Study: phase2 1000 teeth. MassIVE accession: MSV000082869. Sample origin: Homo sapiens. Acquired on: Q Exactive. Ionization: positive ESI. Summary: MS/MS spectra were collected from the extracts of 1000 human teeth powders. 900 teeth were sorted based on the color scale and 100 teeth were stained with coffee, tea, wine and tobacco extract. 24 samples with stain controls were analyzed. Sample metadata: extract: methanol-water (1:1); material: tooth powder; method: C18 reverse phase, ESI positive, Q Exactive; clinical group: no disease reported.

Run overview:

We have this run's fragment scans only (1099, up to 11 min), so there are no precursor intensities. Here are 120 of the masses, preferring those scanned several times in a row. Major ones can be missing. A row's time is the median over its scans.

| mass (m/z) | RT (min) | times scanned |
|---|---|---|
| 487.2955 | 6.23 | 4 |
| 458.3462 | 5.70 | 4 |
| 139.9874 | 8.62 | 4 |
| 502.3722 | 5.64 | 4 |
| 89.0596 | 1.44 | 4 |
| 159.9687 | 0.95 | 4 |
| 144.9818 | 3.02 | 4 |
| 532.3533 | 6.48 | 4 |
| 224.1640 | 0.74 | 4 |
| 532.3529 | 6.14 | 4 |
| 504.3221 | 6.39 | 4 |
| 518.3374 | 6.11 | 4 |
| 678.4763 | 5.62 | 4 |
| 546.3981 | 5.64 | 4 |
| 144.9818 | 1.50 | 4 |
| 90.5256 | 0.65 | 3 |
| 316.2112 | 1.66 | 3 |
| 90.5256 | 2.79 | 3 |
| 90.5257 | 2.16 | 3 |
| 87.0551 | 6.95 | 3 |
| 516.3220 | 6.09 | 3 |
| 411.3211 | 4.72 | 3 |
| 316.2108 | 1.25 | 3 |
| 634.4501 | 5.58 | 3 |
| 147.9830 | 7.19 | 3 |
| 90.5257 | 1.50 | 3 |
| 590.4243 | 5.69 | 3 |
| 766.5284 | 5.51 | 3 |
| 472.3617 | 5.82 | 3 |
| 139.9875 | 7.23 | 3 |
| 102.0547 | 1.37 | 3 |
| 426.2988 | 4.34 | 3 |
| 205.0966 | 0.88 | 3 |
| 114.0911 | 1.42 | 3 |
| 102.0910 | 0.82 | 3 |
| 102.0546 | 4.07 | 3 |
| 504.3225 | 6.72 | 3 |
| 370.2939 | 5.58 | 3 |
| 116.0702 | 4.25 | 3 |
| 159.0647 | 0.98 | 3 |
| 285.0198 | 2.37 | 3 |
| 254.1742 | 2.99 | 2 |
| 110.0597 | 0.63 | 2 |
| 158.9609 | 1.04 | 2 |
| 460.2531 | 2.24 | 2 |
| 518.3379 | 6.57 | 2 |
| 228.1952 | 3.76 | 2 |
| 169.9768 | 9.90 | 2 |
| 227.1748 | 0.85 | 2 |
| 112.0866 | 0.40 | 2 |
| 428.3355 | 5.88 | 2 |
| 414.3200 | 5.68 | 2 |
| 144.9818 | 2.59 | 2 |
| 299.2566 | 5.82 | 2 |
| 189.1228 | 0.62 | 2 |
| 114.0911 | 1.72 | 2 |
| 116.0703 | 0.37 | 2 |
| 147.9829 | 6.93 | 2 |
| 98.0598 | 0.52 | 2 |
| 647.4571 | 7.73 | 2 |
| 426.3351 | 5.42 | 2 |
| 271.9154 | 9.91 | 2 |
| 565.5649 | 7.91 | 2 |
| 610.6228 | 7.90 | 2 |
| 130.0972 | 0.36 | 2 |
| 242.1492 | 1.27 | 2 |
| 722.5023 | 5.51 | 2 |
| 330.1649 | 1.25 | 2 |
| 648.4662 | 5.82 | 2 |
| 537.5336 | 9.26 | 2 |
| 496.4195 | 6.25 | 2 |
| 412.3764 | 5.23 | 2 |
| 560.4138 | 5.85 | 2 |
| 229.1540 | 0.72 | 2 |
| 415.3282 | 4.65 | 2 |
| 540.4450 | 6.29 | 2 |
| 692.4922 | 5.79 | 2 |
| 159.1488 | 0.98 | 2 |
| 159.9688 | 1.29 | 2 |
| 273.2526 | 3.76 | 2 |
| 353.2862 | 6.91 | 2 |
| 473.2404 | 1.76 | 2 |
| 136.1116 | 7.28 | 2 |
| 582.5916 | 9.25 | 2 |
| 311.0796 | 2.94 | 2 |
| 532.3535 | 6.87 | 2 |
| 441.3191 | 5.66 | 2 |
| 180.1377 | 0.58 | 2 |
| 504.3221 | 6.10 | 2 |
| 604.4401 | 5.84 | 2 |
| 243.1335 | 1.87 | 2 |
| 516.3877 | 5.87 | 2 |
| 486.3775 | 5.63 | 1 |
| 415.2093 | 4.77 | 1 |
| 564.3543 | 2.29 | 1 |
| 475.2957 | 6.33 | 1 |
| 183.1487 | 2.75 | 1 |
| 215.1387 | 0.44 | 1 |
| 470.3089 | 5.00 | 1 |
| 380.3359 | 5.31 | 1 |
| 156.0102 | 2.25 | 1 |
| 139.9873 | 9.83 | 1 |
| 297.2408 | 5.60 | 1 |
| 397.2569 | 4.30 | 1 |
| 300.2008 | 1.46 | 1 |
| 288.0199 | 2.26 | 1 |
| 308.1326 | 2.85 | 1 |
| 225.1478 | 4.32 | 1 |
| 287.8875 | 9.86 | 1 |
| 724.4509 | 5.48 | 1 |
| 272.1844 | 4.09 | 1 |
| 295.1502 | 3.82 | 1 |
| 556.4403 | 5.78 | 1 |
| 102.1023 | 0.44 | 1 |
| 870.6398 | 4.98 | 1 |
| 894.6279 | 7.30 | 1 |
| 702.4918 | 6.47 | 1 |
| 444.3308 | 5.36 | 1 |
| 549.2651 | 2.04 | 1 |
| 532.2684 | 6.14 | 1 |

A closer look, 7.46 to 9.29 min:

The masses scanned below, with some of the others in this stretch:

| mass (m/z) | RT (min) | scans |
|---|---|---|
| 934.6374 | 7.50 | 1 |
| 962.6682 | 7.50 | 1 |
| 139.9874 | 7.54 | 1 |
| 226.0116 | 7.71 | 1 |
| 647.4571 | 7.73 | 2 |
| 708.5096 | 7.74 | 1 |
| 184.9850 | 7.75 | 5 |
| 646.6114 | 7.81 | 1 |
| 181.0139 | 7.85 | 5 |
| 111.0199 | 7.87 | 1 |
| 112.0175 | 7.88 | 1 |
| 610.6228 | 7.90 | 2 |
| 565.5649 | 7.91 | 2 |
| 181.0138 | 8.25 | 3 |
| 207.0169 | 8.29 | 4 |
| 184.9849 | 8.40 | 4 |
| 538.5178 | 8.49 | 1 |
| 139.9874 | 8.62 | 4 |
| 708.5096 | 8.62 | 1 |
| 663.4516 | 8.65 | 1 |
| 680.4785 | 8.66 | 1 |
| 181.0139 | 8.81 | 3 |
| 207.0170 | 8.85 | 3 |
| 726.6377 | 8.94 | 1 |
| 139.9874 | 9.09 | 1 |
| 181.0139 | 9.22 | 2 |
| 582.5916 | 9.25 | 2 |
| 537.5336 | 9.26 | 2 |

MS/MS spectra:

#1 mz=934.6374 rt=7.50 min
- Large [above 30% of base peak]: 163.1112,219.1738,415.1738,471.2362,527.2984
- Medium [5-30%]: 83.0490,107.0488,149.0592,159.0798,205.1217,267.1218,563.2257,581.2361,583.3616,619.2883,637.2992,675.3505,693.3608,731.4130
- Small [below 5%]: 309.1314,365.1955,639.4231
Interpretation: Likely CC(C)(C)c1cc(CCC(=O)OCC(CO)(COC(=O)CCc2cc(C(C)(C)C)c(O)c(C(C)(C)C)c2)COC(=O)CCc2cc(C(C)(C)C)c(O)c(C(C)(C)C)c2)cc(C(C)(C)C)c1O (C56H84O10, [M+NH4]+).
Peaks: 693.3608: C40H53O10+; 639.4231: C39H59O7+; 637.2992: C36H45O10+; 583.3616: C35H51O7+; 581.2361: C32H37O10+; 527.2984: C31H43O7+; 471.2362: C27H35O7+; 415.1738: C23H27O7+; 365.1955: C20H29O6+; 309.1314: C16H21O6+; 267.1218: C14H19O5+; 219.1738: C15H23O+ (piece *Cc1cc(C(C)(C)C)c(O)c(C(C)(C)C)c1); 205.1217: C13H17O2+; 163.1112: C11H15O+; 159.0798: C11H11O+; 149.0592: C9H9O2+; 107.0488: C7H7O+ hydroxybenzyl; 83.0490: C5H7O+
Structure candidates for C56H84O10 [M+NH4]+, most likely first: CC(C)(C)c1cc(CCC(=O)OCC(CO)(COC(=O)CCc2cc(C(C)(C)C)c(O)c(C(C)(C)C)c2)COC(=O)CCc2cc(C(C)(C)C)c(O)c(C(C)(C)C)c2)cc(C(C)(C)C)c1O: 0.75; other: 0.25

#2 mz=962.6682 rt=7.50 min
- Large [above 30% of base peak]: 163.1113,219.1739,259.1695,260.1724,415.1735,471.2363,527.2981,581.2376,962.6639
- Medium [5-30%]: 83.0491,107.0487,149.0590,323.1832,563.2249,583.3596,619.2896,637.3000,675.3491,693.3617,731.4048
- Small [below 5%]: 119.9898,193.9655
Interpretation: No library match. No confident formula. Fragments with one fitting formula: 163.1113 C11H15O+, 83.0491 C5H7O+.

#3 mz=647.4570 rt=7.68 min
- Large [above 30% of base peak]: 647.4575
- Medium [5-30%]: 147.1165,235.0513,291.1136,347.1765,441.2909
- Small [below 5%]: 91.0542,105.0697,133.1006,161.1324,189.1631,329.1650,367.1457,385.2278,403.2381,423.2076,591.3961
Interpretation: Likely formula C42H63O3P ([M+H]+, ion C42H64O3P+). Likely class: Benzene and substituted derivatives.
Peaks: 647.4575: C42H64O3P+ precursor; 591.3961: C38H56O3P+ (loss of C4H8); 423.2076: C26H32O3P+; 403.2381: C24H36O3P+; 347.1765: C20H28O3P+; 291.1136: C16H20O3P+; 235.0513: C12H12O3P+; 189.1631: C14H21+; 161.1324: C12H17+; 147.1165: C11H15+; 133.1006: C10H13+; 105.0697: C8H9+; 91.0542: C7H7+

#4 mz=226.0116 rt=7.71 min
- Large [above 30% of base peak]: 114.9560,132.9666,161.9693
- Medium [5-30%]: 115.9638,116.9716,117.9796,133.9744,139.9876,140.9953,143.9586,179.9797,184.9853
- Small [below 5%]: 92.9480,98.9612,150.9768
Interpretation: Likely inorganic or metal-containing ion.

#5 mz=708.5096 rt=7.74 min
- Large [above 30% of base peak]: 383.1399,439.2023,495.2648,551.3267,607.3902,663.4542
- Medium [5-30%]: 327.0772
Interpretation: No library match. Tentative formulas, best first: C44H71NO4P+, score 0.09. Losses from the precursor: C2H7N to 663.4542.

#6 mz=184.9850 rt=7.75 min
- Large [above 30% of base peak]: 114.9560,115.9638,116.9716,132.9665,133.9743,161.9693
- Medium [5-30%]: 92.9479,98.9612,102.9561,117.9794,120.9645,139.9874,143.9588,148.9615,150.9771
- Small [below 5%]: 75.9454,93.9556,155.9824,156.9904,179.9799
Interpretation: Likely inorganic or metal-containing ion.

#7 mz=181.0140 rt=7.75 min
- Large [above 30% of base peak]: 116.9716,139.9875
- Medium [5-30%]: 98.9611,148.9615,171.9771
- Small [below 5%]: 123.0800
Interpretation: Likely inorganic or metal-containing ion.

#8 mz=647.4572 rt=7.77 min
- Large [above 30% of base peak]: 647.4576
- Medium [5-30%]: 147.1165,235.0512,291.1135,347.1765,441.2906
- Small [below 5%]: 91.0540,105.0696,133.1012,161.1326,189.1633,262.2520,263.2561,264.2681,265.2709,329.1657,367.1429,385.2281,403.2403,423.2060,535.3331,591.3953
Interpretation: Tentatively Irgafos 168, CC(C)(C)c1ccc(OP(Oc2ccc(C(C)(C)C)cc2C(C)(C)C)Oc2ccc(C(C)(C)C)cc2C(C)(C)C)c(C(C)(C)C)c1 (C42H63O3P, [M+H]+). Likely class: Benzene and substituted derivatives.
Peaks: 647.4576: C42H64O3P+ precursor; 591.3953: C38H56O3P+ (loss of C4H8); 535.3331: C34H48O3P+ (loss of C8H16); 423.2060: C26H32O3P+; 403.2403: C24H36O3P+; 367.1429: C22H24O3P+; 347.1765: C20H28O3P+; 291.1135: C16H20O3P+; 235.0512: C12H12O3P+; 189.1633: C14H21+; 161.1326: C12H17+; 147.1165: C11H15+; 133.1012: C10H13+; 105.0696: C8H9+; 91.0540: C7H7+
Structure candidates for C42H63O3P [M+H]+, most likely first: Irgafos 168, CC(C)(C)c1ccc(OP(Oc2ccc(C(C)(C)C)cc2C(C)(C)C)Oc2ccc(C(C)(C)C)cc2C(C)(C)C)c(C(C)(C)C)c1: 0.61; tris(3,5-ditert-butylphenyl) phosphite, CC(C)(C)c1cc(OP(Oc2cc(C(C)(C)C)cc(C(C)(C)C)c2)Oc2cc(C(C)(C)C)cc(C(C)(C)C)c2)cc(C(C)(C)C)c1: 0.04; other: 0.35

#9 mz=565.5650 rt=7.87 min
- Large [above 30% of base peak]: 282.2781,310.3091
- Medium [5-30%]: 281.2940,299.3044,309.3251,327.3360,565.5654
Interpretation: The ion is C36H73N2O2+. Likely class: Fatty Acyls.
Peaks: 565.5654: C36H73N2O2+ precursor; 327.3360: C20H43N2O+; 310.3091: C20H40NO+; 309.3251: C20H41N2+; 299.3044: C18H39N2O+; 282.2781: C18H36NO+; 281.2940: C18H37N2+

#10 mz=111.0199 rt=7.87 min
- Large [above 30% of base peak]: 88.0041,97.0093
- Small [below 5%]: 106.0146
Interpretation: Ion formula probably C2H8O3P+. A better scan would help confirm this. Much of the strong signal is not assigned to this ion.

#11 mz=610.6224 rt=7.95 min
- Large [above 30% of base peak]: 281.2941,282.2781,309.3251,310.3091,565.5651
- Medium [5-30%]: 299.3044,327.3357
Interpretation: Ion formula probably C38H80N3O2+. This ion alone may not settle the call.
Peaks: 565.5651: C36H73N2O2+ (loss of C2H7N); 327.3357: C20H43N2O+; 310.3091: C20H40NO+; 309.3251: C20H41N2+; 299.3044: C18H39N2O+; 282.2781: C18H36NO+; 281.2941: C18H37N2+

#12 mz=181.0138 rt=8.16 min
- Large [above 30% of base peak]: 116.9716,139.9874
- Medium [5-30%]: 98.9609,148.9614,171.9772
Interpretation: Likely inorganic or metal-containing ion.

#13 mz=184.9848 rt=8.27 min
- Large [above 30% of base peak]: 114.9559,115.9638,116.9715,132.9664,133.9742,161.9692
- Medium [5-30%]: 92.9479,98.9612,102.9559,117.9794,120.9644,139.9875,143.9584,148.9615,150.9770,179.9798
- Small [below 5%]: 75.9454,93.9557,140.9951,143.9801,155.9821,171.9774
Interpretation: Likely inorganic or metal-containing ion.

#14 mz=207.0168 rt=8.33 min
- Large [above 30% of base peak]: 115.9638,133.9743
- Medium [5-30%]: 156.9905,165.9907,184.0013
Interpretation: Likely inorganic or metal-containing ion. A better scan would help confirm this.

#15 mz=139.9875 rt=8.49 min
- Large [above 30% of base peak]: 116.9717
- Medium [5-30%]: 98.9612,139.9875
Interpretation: Likely inorganic or metal-containing ion.

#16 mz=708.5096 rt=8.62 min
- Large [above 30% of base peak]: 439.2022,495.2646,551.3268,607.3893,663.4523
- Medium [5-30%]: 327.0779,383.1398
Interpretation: Ion formula probably C45H71ClNO3+. A better scan would help confirm this.
Peaks: 663.4523: C43H64ClO3+ (loss of C2H7N); 607.3893: C39H56ClO3+ (loss of C6H15N); 551.3268: C35H48ClO3+ (loss of C10H23N); 495.2646: C31H40ClO3+; 439.2022: C27H32ClO3+; 383.1398: C23H24ClO3+; 327.0779: C19H16ClO3+

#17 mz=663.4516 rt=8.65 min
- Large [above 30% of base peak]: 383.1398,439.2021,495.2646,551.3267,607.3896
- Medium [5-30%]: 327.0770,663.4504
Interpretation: Neutral formula C42H63O4P ([M+H]+); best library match Tris(2,4-di-tert-butylphenyl)phosphate, SMILES c1c(C(C)(C)C)ccc(OP(=O)(Oc2ccc(C(C)(C)C)cc2C(C)(C)C)Oc2ccc(C(C)(C)C)cc2C(C)(C)C)c1C(C)(C)C. Stereochemistry is not determined. (Organic acids and derivatives / Organic phosphoric acids and derivatives).
Peaks: 663.4504: C42H64O4P+ precursor; 607.3896: C38H56O4P+ (loss of C4H8); 551.3267: C34H48O4P+ (loss of C8H16); 495.2646: C30H40O4P+ (loss of C12H24); 439.2021: C26H32O4P+; 383.1398: C22H24O4P+

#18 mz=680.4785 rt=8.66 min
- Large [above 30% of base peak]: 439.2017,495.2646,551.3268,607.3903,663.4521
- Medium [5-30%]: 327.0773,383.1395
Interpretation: Appears at about the same time as scan 17, and the two masses fit one molecule, C42H63O4P, as [M+H]+ there and [M+NH4]+ here. Likely Tris(2,4-di-tert-butylphenyl)phosphate, CC(C)(C)c1ccc(OP(=O)(Oc2ccc(C(C)(C)C)cc2C(C)(C)C)Oc2ccc(C(C)(C)C)cc2C(C)(C)C)c(C(C)(C)C)c1 (C42H63O4P, [M+NH4]+). Likely class: Organic phosphoric acids and derivatives.
Peaks: 663.4521: C42H64O4P+ (loss of NH3); 607.3903: C38H56O4P+ (loss of C4H11N); 551.3268: C34H48O4P+ (loss of C8H19N); 495.2646: C30H40O4P+ (loss of C12H27N); 439.2017: C26H32O4P+; 383.1395: C22H24O4P+; 327.0773: C18H16O4P+
Structure candidates for C42H63O4P [M+NH4]+, most likely first: Tris(2,4-di-tert-butylphenyl)phosphate, CC(C)(C)c1ccc(OP(=O)(Oc2ccc(C(C)(C)C)cc2C(C)(C)C)Oc2ccc(C(C)(C)C)cc2C(C)(C)C)c(C(C)(C)C)c1: 0.84; other: 0.16

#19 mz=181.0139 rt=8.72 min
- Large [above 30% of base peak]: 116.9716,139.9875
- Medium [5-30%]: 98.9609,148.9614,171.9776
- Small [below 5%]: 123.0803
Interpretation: Likely inorganic or metal-containing ion.

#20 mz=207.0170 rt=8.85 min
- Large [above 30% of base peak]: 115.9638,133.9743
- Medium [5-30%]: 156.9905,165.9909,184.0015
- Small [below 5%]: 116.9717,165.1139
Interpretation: Likely inorganic or metal-containing ion. A better scan would help confirm this.

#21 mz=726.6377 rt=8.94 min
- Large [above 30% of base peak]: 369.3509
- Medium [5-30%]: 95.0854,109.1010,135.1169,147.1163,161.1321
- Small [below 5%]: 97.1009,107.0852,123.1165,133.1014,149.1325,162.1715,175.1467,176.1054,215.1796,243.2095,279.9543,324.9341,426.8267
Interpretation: Tentatively the lipid CE 20:2;O2 (C47H80O4, [M+NH4]+).
Peaks: 369.3509: C27H45+; 243.2095: C18H27+; 215.1796: C16H23+; 161.1321: C12H17+; 149.1325: C11H17+; 147.1163: C11H15+; 135.1169: C10H15+; 109.1010: C8H13+; 97.1009: C7H13+; 95.0854: C7H11+

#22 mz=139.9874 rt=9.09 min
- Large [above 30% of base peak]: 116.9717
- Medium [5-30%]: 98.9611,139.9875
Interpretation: Likely inorganic or metal-containing ion.

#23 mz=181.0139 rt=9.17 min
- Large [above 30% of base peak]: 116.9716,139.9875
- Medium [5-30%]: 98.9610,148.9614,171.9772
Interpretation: Likely inorganic or metal-containing ion.

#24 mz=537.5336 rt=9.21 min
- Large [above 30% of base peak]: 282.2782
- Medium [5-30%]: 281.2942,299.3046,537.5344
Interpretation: Likely N-[2-(hexadecanoylamino)ethyl]hexadecanamide, CCCCCCCCCCCCCCCC(=O)NCCNC(=O)CCCCCCCCCCCCCCC or a close isomer (C34H68N2O2, [M+H]+). Likely class: Fatty Acyls.
Peaks: 537.5344: C34H69N2O2+ precursor; 299.3046: C18H39N2O+; 282.2782: C18H36NO+; 281.2942: C18H37N2+

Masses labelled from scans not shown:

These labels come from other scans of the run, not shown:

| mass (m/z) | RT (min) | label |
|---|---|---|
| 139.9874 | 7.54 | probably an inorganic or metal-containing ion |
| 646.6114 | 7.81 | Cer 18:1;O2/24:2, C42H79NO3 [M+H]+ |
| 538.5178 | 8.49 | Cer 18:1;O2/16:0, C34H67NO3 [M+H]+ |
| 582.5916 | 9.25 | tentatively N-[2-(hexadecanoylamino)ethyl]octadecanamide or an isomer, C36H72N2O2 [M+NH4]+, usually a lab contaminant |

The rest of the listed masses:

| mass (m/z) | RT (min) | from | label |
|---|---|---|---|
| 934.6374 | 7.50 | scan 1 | likely CC(C)(C)c1cc(CCC(=O)OCC(CO)(COC(=O)CCc2cc(C(C)(C)C)c(O)c(C(C)(C)C)c2)COC(=O)CCc2cc(C(C)(C)C)c(O)c(C(C)(C)C)c2)cc(C(C)(C)C)c1O, C56H84O10 [M+NH4]+, usually a lab contaminant |
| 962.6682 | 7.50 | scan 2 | unlabelled |
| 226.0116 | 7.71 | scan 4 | probably an inorganic or metal-containing ion |
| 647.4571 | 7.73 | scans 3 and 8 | tentatively Irgafos 168, C42H63O3P [M+H]+, usually a lab contaminant |
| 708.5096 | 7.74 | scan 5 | unlabelled |
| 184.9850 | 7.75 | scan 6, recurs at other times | probably an inorganic or metal-containing ion (perhaps background, or a peak's tail) |
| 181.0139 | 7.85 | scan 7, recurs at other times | probably an inorganic or metal-containing ion (perhaps background, or a peak's tail) |
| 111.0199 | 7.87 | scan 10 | tentatively C2H8O3P+ (the spectrum may be mixed) |
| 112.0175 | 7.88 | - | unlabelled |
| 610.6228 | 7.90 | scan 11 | tentatively C38H80N3O2+ |
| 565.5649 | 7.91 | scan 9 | C36H73N2O2+ |
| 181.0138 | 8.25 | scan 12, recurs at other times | probably an inorganic or metal-containing ion (perhaps background, or a peak's tail) |
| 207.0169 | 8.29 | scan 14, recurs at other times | probably an inorganic or metal-containing ion (perhaps background, or a peak's tail) |
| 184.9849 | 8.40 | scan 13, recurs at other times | probably an inorganic or metal-containing ion (perhaps background, or a peak's tail) |
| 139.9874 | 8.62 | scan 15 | probably an inorganic or metal-containing ion |
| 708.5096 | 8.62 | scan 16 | tentatively C45H71ClNO3+ |
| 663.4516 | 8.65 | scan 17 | putatively Tris(2,4-di-tert-butylphenyl)phosphate, C42H63O4P [M+H]+, usually a lab contaminant |
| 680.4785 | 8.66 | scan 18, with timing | probably [M+NH4]+ of the molecule that gives 663.4516 (putatively Tris(2,4-di-tert-butylphenyl)phosphate), usually a lab contaminant |
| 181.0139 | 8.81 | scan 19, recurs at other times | probably an inorganic or metal-containing ion (perhaps background, or a peak's tail) |
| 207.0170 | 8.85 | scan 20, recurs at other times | probably an inorganic or metal-containing ion (perhaps background, or a peak's tail) |
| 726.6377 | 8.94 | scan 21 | tentatively CE 20:2;O2, C47H80O4 [M+NH4]+ |
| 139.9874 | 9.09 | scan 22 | probably an inorganic or metal-containing ion |
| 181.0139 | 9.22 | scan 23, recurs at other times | probably an inorganic or metal-containing ion (perhaps background, or a peak's tail) |
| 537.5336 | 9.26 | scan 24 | likely N-[2-(hexadecanoylamino)ethyl]hexadecanamide or an isomer, C34H68N2O2 [M+H]+, usually a lab contaminant |

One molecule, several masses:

- At 8.65 min, 2 masses probably come from one molecule, putatively Tris(2,4-di-tert-butylphenyl)phosphate (C42H63O4P), usually a lab contaminant: 663.4516 [M+H]+ and 680.4785 [M+NH4]+.